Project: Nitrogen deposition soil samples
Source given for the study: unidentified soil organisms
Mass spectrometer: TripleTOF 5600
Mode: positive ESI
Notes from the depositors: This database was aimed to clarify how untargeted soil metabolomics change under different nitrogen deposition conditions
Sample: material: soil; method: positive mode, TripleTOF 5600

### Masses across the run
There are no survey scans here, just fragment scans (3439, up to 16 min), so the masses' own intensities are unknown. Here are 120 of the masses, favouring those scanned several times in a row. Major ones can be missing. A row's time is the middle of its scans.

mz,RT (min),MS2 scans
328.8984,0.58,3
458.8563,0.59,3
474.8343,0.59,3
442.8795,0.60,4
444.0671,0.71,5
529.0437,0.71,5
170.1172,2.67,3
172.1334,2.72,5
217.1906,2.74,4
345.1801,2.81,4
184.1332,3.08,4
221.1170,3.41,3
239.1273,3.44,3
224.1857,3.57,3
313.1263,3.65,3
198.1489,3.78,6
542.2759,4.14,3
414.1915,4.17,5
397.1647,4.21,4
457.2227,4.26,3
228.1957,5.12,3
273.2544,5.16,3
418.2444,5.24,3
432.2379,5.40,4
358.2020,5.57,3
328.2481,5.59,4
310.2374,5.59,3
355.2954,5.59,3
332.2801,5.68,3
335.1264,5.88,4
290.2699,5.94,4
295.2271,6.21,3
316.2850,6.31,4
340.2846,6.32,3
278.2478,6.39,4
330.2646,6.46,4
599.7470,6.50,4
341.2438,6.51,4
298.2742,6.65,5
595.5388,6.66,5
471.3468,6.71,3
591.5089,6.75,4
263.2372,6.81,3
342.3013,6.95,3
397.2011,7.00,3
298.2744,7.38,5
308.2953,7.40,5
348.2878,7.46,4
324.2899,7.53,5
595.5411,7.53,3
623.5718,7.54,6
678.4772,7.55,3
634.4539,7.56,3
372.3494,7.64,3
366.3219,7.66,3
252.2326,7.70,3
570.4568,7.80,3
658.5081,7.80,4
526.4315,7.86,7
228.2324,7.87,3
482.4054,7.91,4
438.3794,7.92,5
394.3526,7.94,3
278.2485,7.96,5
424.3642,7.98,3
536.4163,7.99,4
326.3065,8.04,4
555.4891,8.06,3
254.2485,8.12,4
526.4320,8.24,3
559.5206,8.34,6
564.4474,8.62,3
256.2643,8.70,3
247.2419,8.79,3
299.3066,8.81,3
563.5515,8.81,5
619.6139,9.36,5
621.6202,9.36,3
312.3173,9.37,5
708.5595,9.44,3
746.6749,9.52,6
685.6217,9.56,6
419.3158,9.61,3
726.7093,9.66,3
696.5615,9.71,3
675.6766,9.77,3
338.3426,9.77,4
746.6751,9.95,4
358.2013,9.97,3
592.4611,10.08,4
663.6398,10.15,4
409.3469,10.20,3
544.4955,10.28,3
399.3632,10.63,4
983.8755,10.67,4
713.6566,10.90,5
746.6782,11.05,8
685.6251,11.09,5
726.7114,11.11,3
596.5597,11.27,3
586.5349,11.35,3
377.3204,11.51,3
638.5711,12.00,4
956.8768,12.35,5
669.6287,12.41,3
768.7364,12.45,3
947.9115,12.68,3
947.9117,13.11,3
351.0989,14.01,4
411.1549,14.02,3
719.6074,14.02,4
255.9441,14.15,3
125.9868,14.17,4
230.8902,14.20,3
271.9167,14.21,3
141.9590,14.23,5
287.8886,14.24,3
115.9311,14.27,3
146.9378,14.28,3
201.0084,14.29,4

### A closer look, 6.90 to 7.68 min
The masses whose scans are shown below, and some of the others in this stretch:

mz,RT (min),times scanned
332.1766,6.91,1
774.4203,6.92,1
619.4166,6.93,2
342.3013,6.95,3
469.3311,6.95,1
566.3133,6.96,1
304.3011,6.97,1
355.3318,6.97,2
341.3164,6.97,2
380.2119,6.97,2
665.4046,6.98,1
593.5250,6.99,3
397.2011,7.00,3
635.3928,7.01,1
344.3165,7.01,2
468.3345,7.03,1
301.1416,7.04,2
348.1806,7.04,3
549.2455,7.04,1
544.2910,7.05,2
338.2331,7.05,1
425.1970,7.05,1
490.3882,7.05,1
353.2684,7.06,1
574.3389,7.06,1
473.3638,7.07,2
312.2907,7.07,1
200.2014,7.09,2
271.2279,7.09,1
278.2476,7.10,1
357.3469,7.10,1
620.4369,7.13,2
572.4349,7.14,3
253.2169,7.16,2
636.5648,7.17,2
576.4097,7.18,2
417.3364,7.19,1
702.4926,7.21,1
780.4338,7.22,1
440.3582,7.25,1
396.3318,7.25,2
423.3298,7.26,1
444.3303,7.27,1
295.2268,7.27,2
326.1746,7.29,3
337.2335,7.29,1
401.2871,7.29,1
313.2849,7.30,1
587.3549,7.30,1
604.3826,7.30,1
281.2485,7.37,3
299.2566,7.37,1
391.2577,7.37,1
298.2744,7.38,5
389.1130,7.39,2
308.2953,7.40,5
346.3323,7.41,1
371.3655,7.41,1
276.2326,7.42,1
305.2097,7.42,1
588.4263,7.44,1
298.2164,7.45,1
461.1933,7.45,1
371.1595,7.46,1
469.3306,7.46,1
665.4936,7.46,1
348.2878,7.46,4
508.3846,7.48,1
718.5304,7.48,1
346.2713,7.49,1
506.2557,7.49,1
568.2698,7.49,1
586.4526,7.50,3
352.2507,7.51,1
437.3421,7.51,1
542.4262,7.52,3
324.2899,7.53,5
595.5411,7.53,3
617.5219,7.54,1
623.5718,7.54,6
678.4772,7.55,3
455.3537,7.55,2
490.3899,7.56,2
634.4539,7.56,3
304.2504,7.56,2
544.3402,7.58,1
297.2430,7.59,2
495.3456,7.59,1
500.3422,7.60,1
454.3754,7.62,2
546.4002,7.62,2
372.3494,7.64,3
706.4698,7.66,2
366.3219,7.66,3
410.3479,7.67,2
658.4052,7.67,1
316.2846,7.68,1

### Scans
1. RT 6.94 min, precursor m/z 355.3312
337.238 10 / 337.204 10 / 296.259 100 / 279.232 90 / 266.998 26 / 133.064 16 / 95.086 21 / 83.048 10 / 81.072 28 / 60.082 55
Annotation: Tentative composition C21H43N2O2+.
Assigned peaks:
60.082: C3H10N+
83.048: C5H7O+
95.086: C7H11+
133.064: C9H9O+
296.259: C18H34NO2+ (C3H9N lost)

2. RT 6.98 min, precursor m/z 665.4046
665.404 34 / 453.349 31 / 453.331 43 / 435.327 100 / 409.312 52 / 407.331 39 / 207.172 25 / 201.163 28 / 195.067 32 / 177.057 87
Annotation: C40H57O8+; most likely C40H56O8 as [M+H]+. No structure assigned. Class: Prenol lipids.
Assigned peaks:
195.067: C10H11O4+
201.163: C15H21+
407.331: C29H43O+
409.312: C28H41O2+
435.327: C30H43O2+
453.349: C34H45+
665.404: C40H57O8+ (precursor)
Ranked candidates for C40H56O8 [M+H]+:
3-O-trans-Feruloyleuscaphic acid, COc1cc(C=CC(=O)OC2C(O)CC3(C)C(CCC4(C)C3CC=C3C5C(C(=O)O)(CCC(C)C5(C)O)CCC34C)C2(C)C)ccc1O (0.08)
COc1cc(C=CC(=O)OCC2(C)C(O)CCC3(C)C2CCC2(C)C3CC=C3C4C(C(=O)O)(CCC(C)C4(C)O)CCC32C)ccc1O (0.04)
none of these (0.88)

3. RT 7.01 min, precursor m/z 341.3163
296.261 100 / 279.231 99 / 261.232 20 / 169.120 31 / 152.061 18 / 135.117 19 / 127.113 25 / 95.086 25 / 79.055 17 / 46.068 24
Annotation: [M+H]+ of C20H40N2O2; best candidate, uncertain: CC(C)CCC(CC(=O)NCCCN(C)C)C1CCOC(C)(C)C1.
Assigned peaks:
79.055: C6H7+
95.086: C7H11+
127.113: C8H15O+
135.117: C10H15+
261.232: C17H29N2+
296.261: C18H34NO2+ (C2H7N lost)
Ranked candidates for C20H40N2O2 [M+H]+:
CC(C)CCC(CC(=O)NCCCN(C)C)C1CCOC(C)(C)C1 (0.68)
none of these (0.32)

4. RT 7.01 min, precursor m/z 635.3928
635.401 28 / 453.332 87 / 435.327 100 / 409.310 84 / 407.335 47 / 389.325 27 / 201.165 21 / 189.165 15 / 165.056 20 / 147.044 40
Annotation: C39H55O7+; most likely C39H54O7 as [M+H]+. No structure assigned. Class: Prenol lipids.
Assigned peaks:
147.044: C9H7O2+
165.056: C9H9O3+
189.165: C14H21+
201.165: C15H21+
389.325: C22H45O5+
409.310: C28H41O2+
435.327: C30H43O2+
635.401: C39H55O7+ (precursor)

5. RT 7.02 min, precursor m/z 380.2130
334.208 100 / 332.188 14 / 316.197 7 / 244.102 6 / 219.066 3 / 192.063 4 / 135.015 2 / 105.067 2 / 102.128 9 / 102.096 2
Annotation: Mass differences fit CH2O2 to 334.208. Small ions: 102.128 C6H16N+. No formula scored well. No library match.

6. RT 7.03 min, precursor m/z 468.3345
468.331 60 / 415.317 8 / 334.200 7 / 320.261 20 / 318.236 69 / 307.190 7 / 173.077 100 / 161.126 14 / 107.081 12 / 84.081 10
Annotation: Small ions: 107.081 C3H11N2O2+, 84.081 C5H10N+. No formula scored well. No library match.

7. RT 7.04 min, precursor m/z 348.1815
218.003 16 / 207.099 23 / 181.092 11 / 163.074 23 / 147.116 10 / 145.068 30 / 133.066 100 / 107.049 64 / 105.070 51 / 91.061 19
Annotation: Tentative composition C19H26NO5+. A better scan would help confirm this.
Assigned peaks:
105.070: C8H9+
107.049: C7H7O+
133.066: C9H9O+
147.116: C11H15+

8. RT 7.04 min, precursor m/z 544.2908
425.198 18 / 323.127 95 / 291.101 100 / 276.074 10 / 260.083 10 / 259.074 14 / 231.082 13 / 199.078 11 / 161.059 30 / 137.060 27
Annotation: C30H42NO8+; most likely C30H38O8 as [M+NH4]+. No structure assigned. Class: 2-arylbenzofuran flavonoids.
Assigned peaks:
137.060: C8H9O2+
161.059: C10H9O2+
231.082: C17H11O+
259.074: C18H11O2+
276.074: C10H14NO8+
291.101: C19H15O3+
323.127: C20H19O4+
425.198: C25H29O6+
Ranked candidates for C30H38O8 [M+NH4]+:
COc1cc(C2Oc3c(OC)cc(C=CCOC(=O)CC(C)C)cc3C2COC(=O)CC(C)C)ccc1O (0.49)
none of these (0.51)

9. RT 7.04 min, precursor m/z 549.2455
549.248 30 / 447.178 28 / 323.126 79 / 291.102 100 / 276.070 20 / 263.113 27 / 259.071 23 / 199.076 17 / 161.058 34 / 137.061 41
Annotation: Appears at about the same time as scan 8, and the two masses fit one molecule, C30H38O8, as [M+NH4]+ there and [M+Na]+ here. [M+Na]+ of C30H38O8; best candidate, uncertain: COc1cc(C2Oc3c(OC)cc(C=CCOC(=O)CC(C)C)cc3C2COC(=O)CC(C)C)ccc1O. Class: 2-arylbenzofuran flavonoids. A better scan would help confirm this.
Assigned peaks:
137.061: C8H9O2+
161.058: C8H10NaO2+
199.076: C13H11O2+
259.071: C16H12NaO2+
549.248: C30H38NaO8+ (precursor)
Ranked candidates for C30H38O8 [M+Na]+:
COc1cc(C2Oc3c(OC)cc(C=CCOC(=O)CC(C)C)cc3C2COC(=O)CC(C)C)ccc1O (0.69)
none of these (0.31)

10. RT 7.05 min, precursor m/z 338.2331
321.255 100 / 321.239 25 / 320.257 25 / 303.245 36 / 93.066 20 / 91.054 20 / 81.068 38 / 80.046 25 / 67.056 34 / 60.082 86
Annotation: Tentative composition C19H32NO4+. A better scan would help confirm this. Some main peaks are unassigned, so the spectrum may be mixed.

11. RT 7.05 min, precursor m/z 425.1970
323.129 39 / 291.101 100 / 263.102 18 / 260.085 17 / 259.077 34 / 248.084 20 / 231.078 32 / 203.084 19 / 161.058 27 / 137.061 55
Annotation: C25H29O6+; most likely C25H28O6 as [M+H]+. No structure assigned. Class: 2-arylbenzofuran flavonoids.
Assigned peaks:
137.061: C8H9O2+
291.101: C19H15O3+
323.129: C20H19O4+
Ranked candidates for C25H30O7 [M+H-H2O]+:
COc1cc(C2Oc3c(OC)cc(C=CCO)cc3C2COC(=O)CC(C)C)ccc1O (in silico) (0.11)
none of these (0.89)

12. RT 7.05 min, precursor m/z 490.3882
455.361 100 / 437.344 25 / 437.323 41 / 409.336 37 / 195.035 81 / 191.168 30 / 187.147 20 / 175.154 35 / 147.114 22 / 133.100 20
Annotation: Tentative composition C30H52NO4+. Some main peaks are unassigned, so the spectrum may be mixed.

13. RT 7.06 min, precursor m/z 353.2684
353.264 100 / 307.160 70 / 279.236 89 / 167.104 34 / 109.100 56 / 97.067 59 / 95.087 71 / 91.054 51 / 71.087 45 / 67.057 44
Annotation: Tentative composition C21H37O4+. A better scan would help confirm this.
Assigned peaks:
71.087: C5H11+
91.054: C7H7+
95.087: C7H11+
97.067: C6H9O+
109.100: C8H13+

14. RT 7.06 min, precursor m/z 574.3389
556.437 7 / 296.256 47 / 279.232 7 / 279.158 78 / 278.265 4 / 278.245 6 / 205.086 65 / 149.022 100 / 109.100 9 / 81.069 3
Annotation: Tentative composition C32H48NO8+. Another ion of the same compound would help confirm this.
Assigned peaks:
109.100: C8H13+
149.022: C8H5O3+
205.086: C12H13O3+
279.158: C16H23O4+
279.232: C18H31O2+

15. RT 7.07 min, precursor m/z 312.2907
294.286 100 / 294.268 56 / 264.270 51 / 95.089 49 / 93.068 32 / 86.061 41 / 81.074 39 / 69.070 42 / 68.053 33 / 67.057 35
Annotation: The ion is C19H38NO2+. Some main peaks are unassigned, so the spectrum may be mixed.

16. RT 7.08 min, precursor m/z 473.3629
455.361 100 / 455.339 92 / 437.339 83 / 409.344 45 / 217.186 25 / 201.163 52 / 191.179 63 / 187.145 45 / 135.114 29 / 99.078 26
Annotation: C30H49O4+; most likely C30H48O4 as [M+H]+. No structure assigned. Some main peaks are unassigned, so the spectrum may be mixed.

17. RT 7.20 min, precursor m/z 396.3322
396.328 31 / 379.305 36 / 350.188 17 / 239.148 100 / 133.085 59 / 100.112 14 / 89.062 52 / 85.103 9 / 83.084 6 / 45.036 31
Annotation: Tentatively 2-[2-[2-[2-(2-decoxyethoxy)ethoxy]ethoxy]ethoxy]ethanol, CCCCCCCCCCOCCOCCOCCOCCOCCO or a related isomer (C20H42O6, [M+NH4]+). Class: Organooxygen compounds.
Assigned peaks:
83.084: C6H11+
85.103: C6H13+
133.085: C6H13O3+
239.148: C10H23O6+
379.305: C20H43O6+ (NH3 lost)

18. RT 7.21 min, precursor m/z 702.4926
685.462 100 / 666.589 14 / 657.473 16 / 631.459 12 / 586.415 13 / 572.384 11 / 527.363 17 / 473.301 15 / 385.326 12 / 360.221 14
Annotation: Mass differences fit NH3 to 685.462, CH3NO to 657.473. No formula scored well. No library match.

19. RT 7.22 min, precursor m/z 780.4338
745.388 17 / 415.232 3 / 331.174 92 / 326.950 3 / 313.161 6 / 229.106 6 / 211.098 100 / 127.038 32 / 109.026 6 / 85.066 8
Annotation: C37H66NO16+; most likely C37H62O16 as [M+NH4]+. No structure assigned. Class: Saccharolipids.
Assigned peaks:
85.066: C5H9O+
127.038: C6H7O3+
211.098: C11H15O4+
229.106: C11H17O5+
313.161: C23H21O+
331.174: C16H27O7+
Ranked candidates for C37H62O16 [M+NH4]+:
CC(C)CC(=O)OC1C(CO)OC(OC2(CO)OC(CO)C(OC(=O)CC(C)C)C2OC(=O)CC(C)C)C(OC(=O)CC(C)C)C1OC(=O)CC(C)C (0.28)
CC(C)CC(=O)OCC1OC(COC(=O)CC(C)C)(OC2OC(CO)C(OC(=O)CC(C)C)C(OC(=O)CC(C)C)C2OC(=O)CC(C)C)C(O)C1O (0.09)
CC(C)CC(=O)OCC1OC(CO)(OC2OC(CO)C(OC(=O)CC(C)C)C(O)C2OC(=O)CC(C)C)C(OC(=O)CC(C)C)C1OC(=O)CC(C)C (0.05)
CC(C)CC(=O)OCC1OC(OC2(CO)OC(COC(=O)CC(C)C)C(OC(=O)CC(C)C)C2OC(=O)CC(C)C)C(OC(=O)CC(C)C)C(O)C1O (0.04)
none of these (0.54)

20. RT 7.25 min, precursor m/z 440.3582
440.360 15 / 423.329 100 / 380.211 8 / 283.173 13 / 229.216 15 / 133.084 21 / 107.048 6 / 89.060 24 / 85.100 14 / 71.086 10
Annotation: Tentatively CCCCCCCCCCOCCOCCOCCOCCOCCOCCO or a related isomer (C22H46O7, [M+NH4]+). Class: Organooxygen compounds.
Assigned peaks:
71.086: C5H11+
89.060: C4H9O2+
107.048: C7H7O+
229.216: C14H29O2+
283.173: C12H27O7+
423.329: C22H47O7+ (NH3 lost)
440.360: C22H50NO7+ (precursor)

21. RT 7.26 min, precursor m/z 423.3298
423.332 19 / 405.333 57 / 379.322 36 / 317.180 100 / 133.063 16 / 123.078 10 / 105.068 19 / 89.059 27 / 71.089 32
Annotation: Appears at about the same time as scan 20, and together they fit one molecule, C22H46O7, as [M+NH4]+ there and [M+H]+ here. The ion is then C22H47O7+.

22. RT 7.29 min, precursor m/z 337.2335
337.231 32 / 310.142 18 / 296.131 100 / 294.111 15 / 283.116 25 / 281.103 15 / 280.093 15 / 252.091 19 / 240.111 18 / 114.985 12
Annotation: Tentative composition C18H34NaO4+. Another ion of the same compound would help confirm this. Some main peaks are unassigned, so the spectrum may be mixed.

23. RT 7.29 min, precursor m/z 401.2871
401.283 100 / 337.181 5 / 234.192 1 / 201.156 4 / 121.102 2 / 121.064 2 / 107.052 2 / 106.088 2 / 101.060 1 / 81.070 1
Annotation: Comes out with scan 17, and together they fit one molecule, C20H42O6, as [M+NH4]+ there and [M+Na]+ here. From this scan alone: Small ions: 121.102 C9H13+, 106.088 C4H12NO2+, 81.070 C6H9+. No formula scored well. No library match.

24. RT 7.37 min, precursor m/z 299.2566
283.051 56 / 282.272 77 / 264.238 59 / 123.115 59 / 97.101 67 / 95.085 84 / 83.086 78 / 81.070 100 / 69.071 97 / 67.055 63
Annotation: The ion is C18H35O3+. Another ion of the same compound would help confirm this. Some main peaks are unassigned, so the spectrum may be mixed.

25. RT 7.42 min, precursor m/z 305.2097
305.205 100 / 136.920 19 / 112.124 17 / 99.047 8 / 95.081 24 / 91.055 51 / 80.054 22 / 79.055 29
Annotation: C19H29O3+; most likely C19H28O3 as [M+H]+. No structure assigned. A better scan would help confirm this.
Assigned peaks:
79.055: C6H7+
91.055: C7H7+

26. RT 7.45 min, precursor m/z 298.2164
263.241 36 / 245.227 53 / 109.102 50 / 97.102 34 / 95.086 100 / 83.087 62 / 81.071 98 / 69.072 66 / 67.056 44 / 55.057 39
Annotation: Small ions: 109.102 C8H13+, 97.102 C7H13+, 95.086 C7H11+, 83.087 C6H11+, 81.071 C6H9+. No formula scored well. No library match.

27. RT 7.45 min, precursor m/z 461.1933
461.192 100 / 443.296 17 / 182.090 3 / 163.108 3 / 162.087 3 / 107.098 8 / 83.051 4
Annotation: The ion is C26H30NaO6+. Another ion of the same compound would help confirm this.

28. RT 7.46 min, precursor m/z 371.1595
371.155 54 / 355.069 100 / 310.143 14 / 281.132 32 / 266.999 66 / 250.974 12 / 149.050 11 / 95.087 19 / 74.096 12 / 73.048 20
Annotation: Small ions: 95.087 C7H11+, 74.096 C4H12N+. No formula scored well. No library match.

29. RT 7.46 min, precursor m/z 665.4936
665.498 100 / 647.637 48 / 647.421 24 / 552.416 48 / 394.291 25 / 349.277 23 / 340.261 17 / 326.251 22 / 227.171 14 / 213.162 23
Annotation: No formula scored well. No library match.

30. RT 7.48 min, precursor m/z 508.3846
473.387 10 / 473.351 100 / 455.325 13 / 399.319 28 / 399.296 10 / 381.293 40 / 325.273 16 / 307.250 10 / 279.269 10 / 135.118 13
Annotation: Mass differences fit H2O + NH3 to 473.351. Small ions: 135.118 C10H15+. No formula scored well. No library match.

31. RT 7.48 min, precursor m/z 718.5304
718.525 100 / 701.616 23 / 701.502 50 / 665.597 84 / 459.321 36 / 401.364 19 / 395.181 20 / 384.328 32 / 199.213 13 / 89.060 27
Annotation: Mass differences fit NH3 to 701.502. Small ions: 89.060 C4H9O2+. Often a marker: 89.060 (polyethylene glycol unit); isomers are possible. No formula scored well. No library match.

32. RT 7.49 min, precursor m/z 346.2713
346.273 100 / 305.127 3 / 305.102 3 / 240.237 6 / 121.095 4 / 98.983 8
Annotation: Tentative composition C20H37NNaO2+. Another ion of the same compound would help confirm this.

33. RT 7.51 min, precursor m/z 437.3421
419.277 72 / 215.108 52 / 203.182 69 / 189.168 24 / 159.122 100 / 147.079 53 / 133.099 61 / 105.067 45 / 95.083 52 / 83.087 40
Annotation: Tentative composition C30H45O2+. A better scan would help confirm this.

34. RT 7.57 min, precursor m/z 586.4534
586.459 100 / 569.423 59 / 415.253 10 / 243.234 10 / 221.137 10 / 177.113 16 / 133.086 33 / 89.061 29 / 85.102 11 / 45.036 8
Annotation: C29H64NO10+; most likely C29H60O10 as [M+NH4]+. No structure assigned. Class: Organooxygen compounds.
Assigned peaks:
85.102: C6H13+
89.061: C4H9O2+
133.086: C6H13O3+
177.113: C8H17O4+
243.234: C15H31O2+
415.253: C18H39O10+
569.423: C29H61O10+ (NH3 lost)
586.459: C29H64NO10+ (precursor)
Ranked candidates for C29H60O10 [M+NH4]+:
CCCCCCCCCCCOCCOCCOCCOCCOCCOCCOCCOCCOCCO (0.49)
none of these (0.51)

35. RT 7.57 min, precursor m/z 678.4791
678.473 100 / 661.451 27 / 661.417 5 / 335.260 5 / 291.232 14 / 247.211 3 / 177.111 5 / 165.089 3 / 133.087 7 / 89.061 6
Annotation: C35H68NO11+; most likely C35H64O11 as [M+NH4]+. No structure assigned.
Assigned peaks:
89.061: C4H9O2+
133.087: C6H13O3+
291.232: C19H31O2+
335.260: C21H35O3+
661.451: C35H65O11+ (NH3 lost)
678.473: C35H68NO11+ (precursor)
Ranked candidates for C35H64O11 [M+NH4]+:
CCCCCCCCCc1ccc(OCCOCCOCCOCCOCCOCCOCCOCCOCCOCCO)cc1 (0.49)
CCCCCCCCCc1ccccc1OCCOCCOCCOCCOCCOCCOCCOCCOCCOCCO (0.09)
CCC(C)CCC(CC)c1ccc(OCCOCCOCCOCCOCCOCCOCCOCCOCCOCCO)cc1 (0.04)
CC(C)C(C)CC(C)(C)c1ccc(OCCOCCOCCOCCOCCOCCOCCOCCOCCOCCO)cc1 (0.04)
none of these (0.34)

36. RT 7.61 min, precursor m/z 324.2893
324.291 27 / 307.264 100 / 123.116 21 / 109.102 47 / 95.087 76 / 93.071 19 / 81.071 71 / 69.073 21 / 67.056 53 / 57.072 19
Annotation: The ion is C20H38NO2+.
Assigned peaks:
81.071: C6H9+
93.071: C7H9+
95.087: C7H11+
109.102: C8H13+
123.116: C9H15+
307.264: C20H35O2+ (NH3 lost)
324.291: C20H38NO2+ (precursor)

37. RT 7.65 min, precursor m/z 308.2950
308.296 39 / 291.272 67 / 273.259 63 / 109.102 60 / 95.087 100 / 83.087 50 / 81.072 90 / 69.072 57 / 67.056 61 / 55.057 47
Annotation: The ion is C20H38NO+.
Assigned peaks:
81.072: C6H9+
83.087: C6H11+
95.087: C7H11+
109.102: C8H13+
273.259: C20H33+ (H2O + NH3 lost)
291.272: C20H35O+ (NH3 lost)
308.296: C20H38NO+ (precursor)

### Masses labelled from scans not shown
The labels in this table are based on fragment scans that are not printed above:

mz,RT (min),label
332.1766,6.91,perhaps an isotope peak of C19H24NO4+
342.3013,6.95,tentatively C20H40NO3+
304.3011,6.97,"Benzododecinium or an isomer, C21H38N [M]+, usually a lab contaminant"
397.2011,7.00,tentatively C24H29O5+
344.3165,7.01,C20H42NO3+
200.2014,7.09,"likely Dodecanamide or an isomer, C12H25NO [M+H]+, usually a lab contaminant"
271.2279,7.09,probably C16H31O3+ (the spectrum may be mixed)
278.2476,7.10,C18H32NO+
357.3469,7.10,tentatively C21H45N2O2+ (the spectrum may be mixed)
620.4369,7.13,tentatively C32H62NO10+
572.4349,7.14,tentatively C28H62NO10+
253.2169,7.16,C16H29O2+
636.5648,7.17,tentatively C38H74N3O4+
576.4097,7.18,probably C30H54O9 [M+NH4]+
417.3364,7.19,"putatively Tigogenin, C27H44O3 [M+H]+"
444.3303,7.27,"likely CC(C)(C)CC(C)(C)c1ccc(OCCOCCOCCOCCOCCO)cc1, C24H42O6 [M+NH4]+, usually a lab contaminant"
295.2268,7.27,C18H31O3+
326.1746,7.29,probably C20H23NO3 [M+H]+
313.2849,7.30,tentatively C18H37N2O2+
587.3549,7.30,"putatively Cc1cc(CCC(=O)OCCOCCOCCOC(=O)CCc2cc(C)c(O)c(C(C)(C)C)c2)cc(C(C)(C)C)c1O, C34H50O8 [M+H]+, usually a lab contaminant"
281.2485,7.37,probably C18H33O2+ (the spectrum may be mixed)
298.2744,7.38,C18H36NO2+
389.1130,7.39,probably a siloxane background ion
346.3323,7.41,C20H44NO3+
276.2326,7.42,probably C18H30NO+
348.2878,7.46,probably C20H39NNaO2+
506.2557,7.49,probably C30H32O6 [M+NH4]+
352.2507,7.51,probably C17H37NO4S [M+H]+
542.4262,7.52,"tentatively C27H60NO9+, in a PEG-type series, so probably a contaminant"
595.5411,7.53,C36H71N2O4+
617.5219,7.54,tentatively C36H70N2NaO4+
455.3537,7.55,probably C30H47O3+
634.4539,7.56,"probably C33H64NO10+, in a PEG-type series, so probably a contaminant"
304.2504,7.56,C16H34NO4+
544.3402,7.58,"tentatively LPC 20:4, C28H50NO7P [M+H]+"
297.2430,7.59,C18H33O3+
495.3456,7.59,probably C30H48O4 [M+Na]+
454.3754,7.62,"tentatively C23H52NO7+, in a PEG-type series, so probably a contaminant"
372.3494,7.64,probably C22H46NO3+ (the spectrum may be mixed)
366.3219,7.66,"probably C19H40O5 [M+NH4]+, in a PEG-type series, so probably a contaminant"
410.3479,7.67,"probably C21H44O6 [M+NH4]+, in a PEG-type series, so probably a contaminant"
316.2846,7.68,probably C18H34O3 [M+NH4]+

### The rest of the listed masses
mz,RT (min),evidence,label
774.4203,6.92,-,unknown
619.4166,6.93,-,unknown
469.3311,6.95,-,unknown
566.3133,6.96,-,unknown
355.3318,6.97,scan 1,tentatively C21H43N2O2+
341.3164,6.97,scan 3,"tentatively CC(C)CCC(CC(=O)NCCCN(C)C)C1CCOC(C)(C)C1, C20H40N2O2 [M+H]+"
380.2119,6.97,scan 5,unknown
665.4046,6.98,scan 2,probably C40H56O8 [M+H]+
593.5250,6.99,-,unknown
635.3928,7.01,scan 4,probably C39H54O7 [M+H]+
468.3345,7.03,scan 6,unknown
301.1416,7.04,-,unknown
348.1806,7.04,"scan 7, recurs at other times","tentatively C19H26NO5+ (perhaps background, or a peak's tail)"
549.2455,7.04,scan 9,"tentatively COc1cc(C2Oc3c(OC)cc(C=CCOC(=O)CC(C)C)cc3C2COC(=O)CC(C)C)ccc1O, C30H38O8 [M+Na]+"
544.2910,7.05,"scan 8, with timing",probably [M+NH4]+ of the molecule that gives 549.2455 (C30H38O8)
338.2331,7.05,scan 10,tentatively C19H32NO4+ (the spectrum may be mixed)
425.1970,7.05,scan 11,probably C25H28O6 [M+H]+
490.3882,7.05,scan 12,tentatively C30H52NO4+ (the spectrum may be mixed)
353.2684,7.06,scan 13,tentatively C21H37O4+
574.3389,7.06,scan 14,tentatively C32H48NO8+
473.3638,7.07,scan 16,probably C30H48O4 [M+H]+ (the spectrum may be mixed)
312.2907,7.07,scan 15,probably C19H38NO2+ (the spectrum may be mixed)
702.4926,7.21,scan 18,unknown
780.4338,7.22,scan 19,probably C37H62O16 [M+NH4]+
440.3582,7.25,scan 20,"tentatively CCCCCCCCCCOCCOCCOCCOCCOCCOCCO or an isomer, C22H46O7 [M+NH4]+, usually a lab contaminant"
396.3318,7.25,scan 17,"tentatively 2-[2-[2-[2-(2-decoxyethoxy)ethoxy]ethoxy]ethoxy]ethanol or an isomer, C20H42O6 [M+NH4]+, usually a lab contaminant"
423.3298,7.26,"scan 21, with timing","probably [M+H]+ of the molecule that gives 440.3582 (tentatively CCCCCCCCCCOCCOCCOCCOCCOCCOCCO or an isomer), usually a lab contaminant"
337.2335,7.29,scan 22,tentatively C18H34NaO4+ (the spectrum may be mixed)
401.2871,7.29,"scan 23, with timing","probably [M+Na]+ of the molecule that gives 396.3318 (C20H42O6), usually a lab contaminant"
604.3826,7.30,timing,"probably [M+NH4]+ of the molecule that gives 587.3549 (C34H50O8), usually a lab contaminant"
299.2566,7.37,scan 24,probably C18H35O3+ (the spectrum may be mixed)
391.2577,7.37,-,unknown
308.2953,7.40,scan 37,C20H38NO+
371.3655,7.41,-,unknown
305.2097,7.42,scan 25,probably C19H28O3 [M+H]+
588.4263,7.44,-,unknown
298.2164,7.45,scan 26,unknown
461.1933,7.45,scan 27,probably C26H30NaO6+
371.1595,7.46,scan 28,unknown
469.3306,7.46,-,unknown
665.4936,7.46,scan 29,unknown
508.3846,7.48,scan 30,unknown
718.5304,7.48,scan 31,unknown
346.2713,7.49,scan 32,tentatively C20H37NNaO2+
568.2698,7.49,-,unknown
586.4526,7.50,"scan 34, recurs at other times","probably C29H60O10 [M+NH4]+ (perhaps background, or a peak's tail)"
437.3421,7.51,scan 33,tentatively C30H45O2+
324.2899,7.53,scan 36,C20H38NO2+
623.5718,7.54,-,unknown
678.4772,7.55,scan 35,"probably C35H64O11 [M+NH4]+, in a PEG-type series, so probably a contaminant"
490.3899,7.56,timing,probably [M+NH4]+ of the molecule that gives 495.3456 (C30H48O4)
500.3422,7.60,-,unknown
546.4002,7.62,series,"likely an ethoxylated polymer, in a series with steps of C2H4O"
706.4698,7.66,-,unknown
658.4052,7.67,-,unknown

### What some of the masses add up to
- At 7.04 min, 2 masses probably come from one molecule, tentatively COc1cc(C2Oc3c(OC)cc(C=CCOC(=O)CC(C)C)cc3C2COC(=O)CC(C)C)ccc1O (C30H38O8): 549.2455 [M+Na]+ and 544.2910 [M+NH4]+.
- At 7.25 min, 2 masses probably come from one molecule, tentatively CCCCCCCCCCOCCOCCOCCOCCOCCOCCO or an isomer (C22H46O7), usually a lab contaminant: 440.3582 [M+NH4]+ and 423.3298 [M+H]+.
- At 7.25 min, 2 masses probably come from one molecule, tentatively 2-[2-[2-[2-(2-decoxyethoxy)ethoxy]ethoxy]ethoxy]ethanol or an isomer (C20H42O6), usually a lab contaminant: 396.3318 [M+NH4]+ and 401.2871 [M+Na]+.
- At 7.30 min, 2 masses probably come from one molecule, putatively Cc1cc(CCC(=O)OCCOCCOCCOC(=O)CCc2cc(C)c(O)c(C(C)(C)C)c2)cc(C(C)(C)C)c1O (C34H50O8), usually a lab contaminant: 587.3549 [M+H]+ and 604.3826 [M+NH4]+.
- At 7.59 min, 2 masses probably come from one molecule, C30H48O4: 495.3456 [M+Na]+ and 490.3899 [M+NH4]+.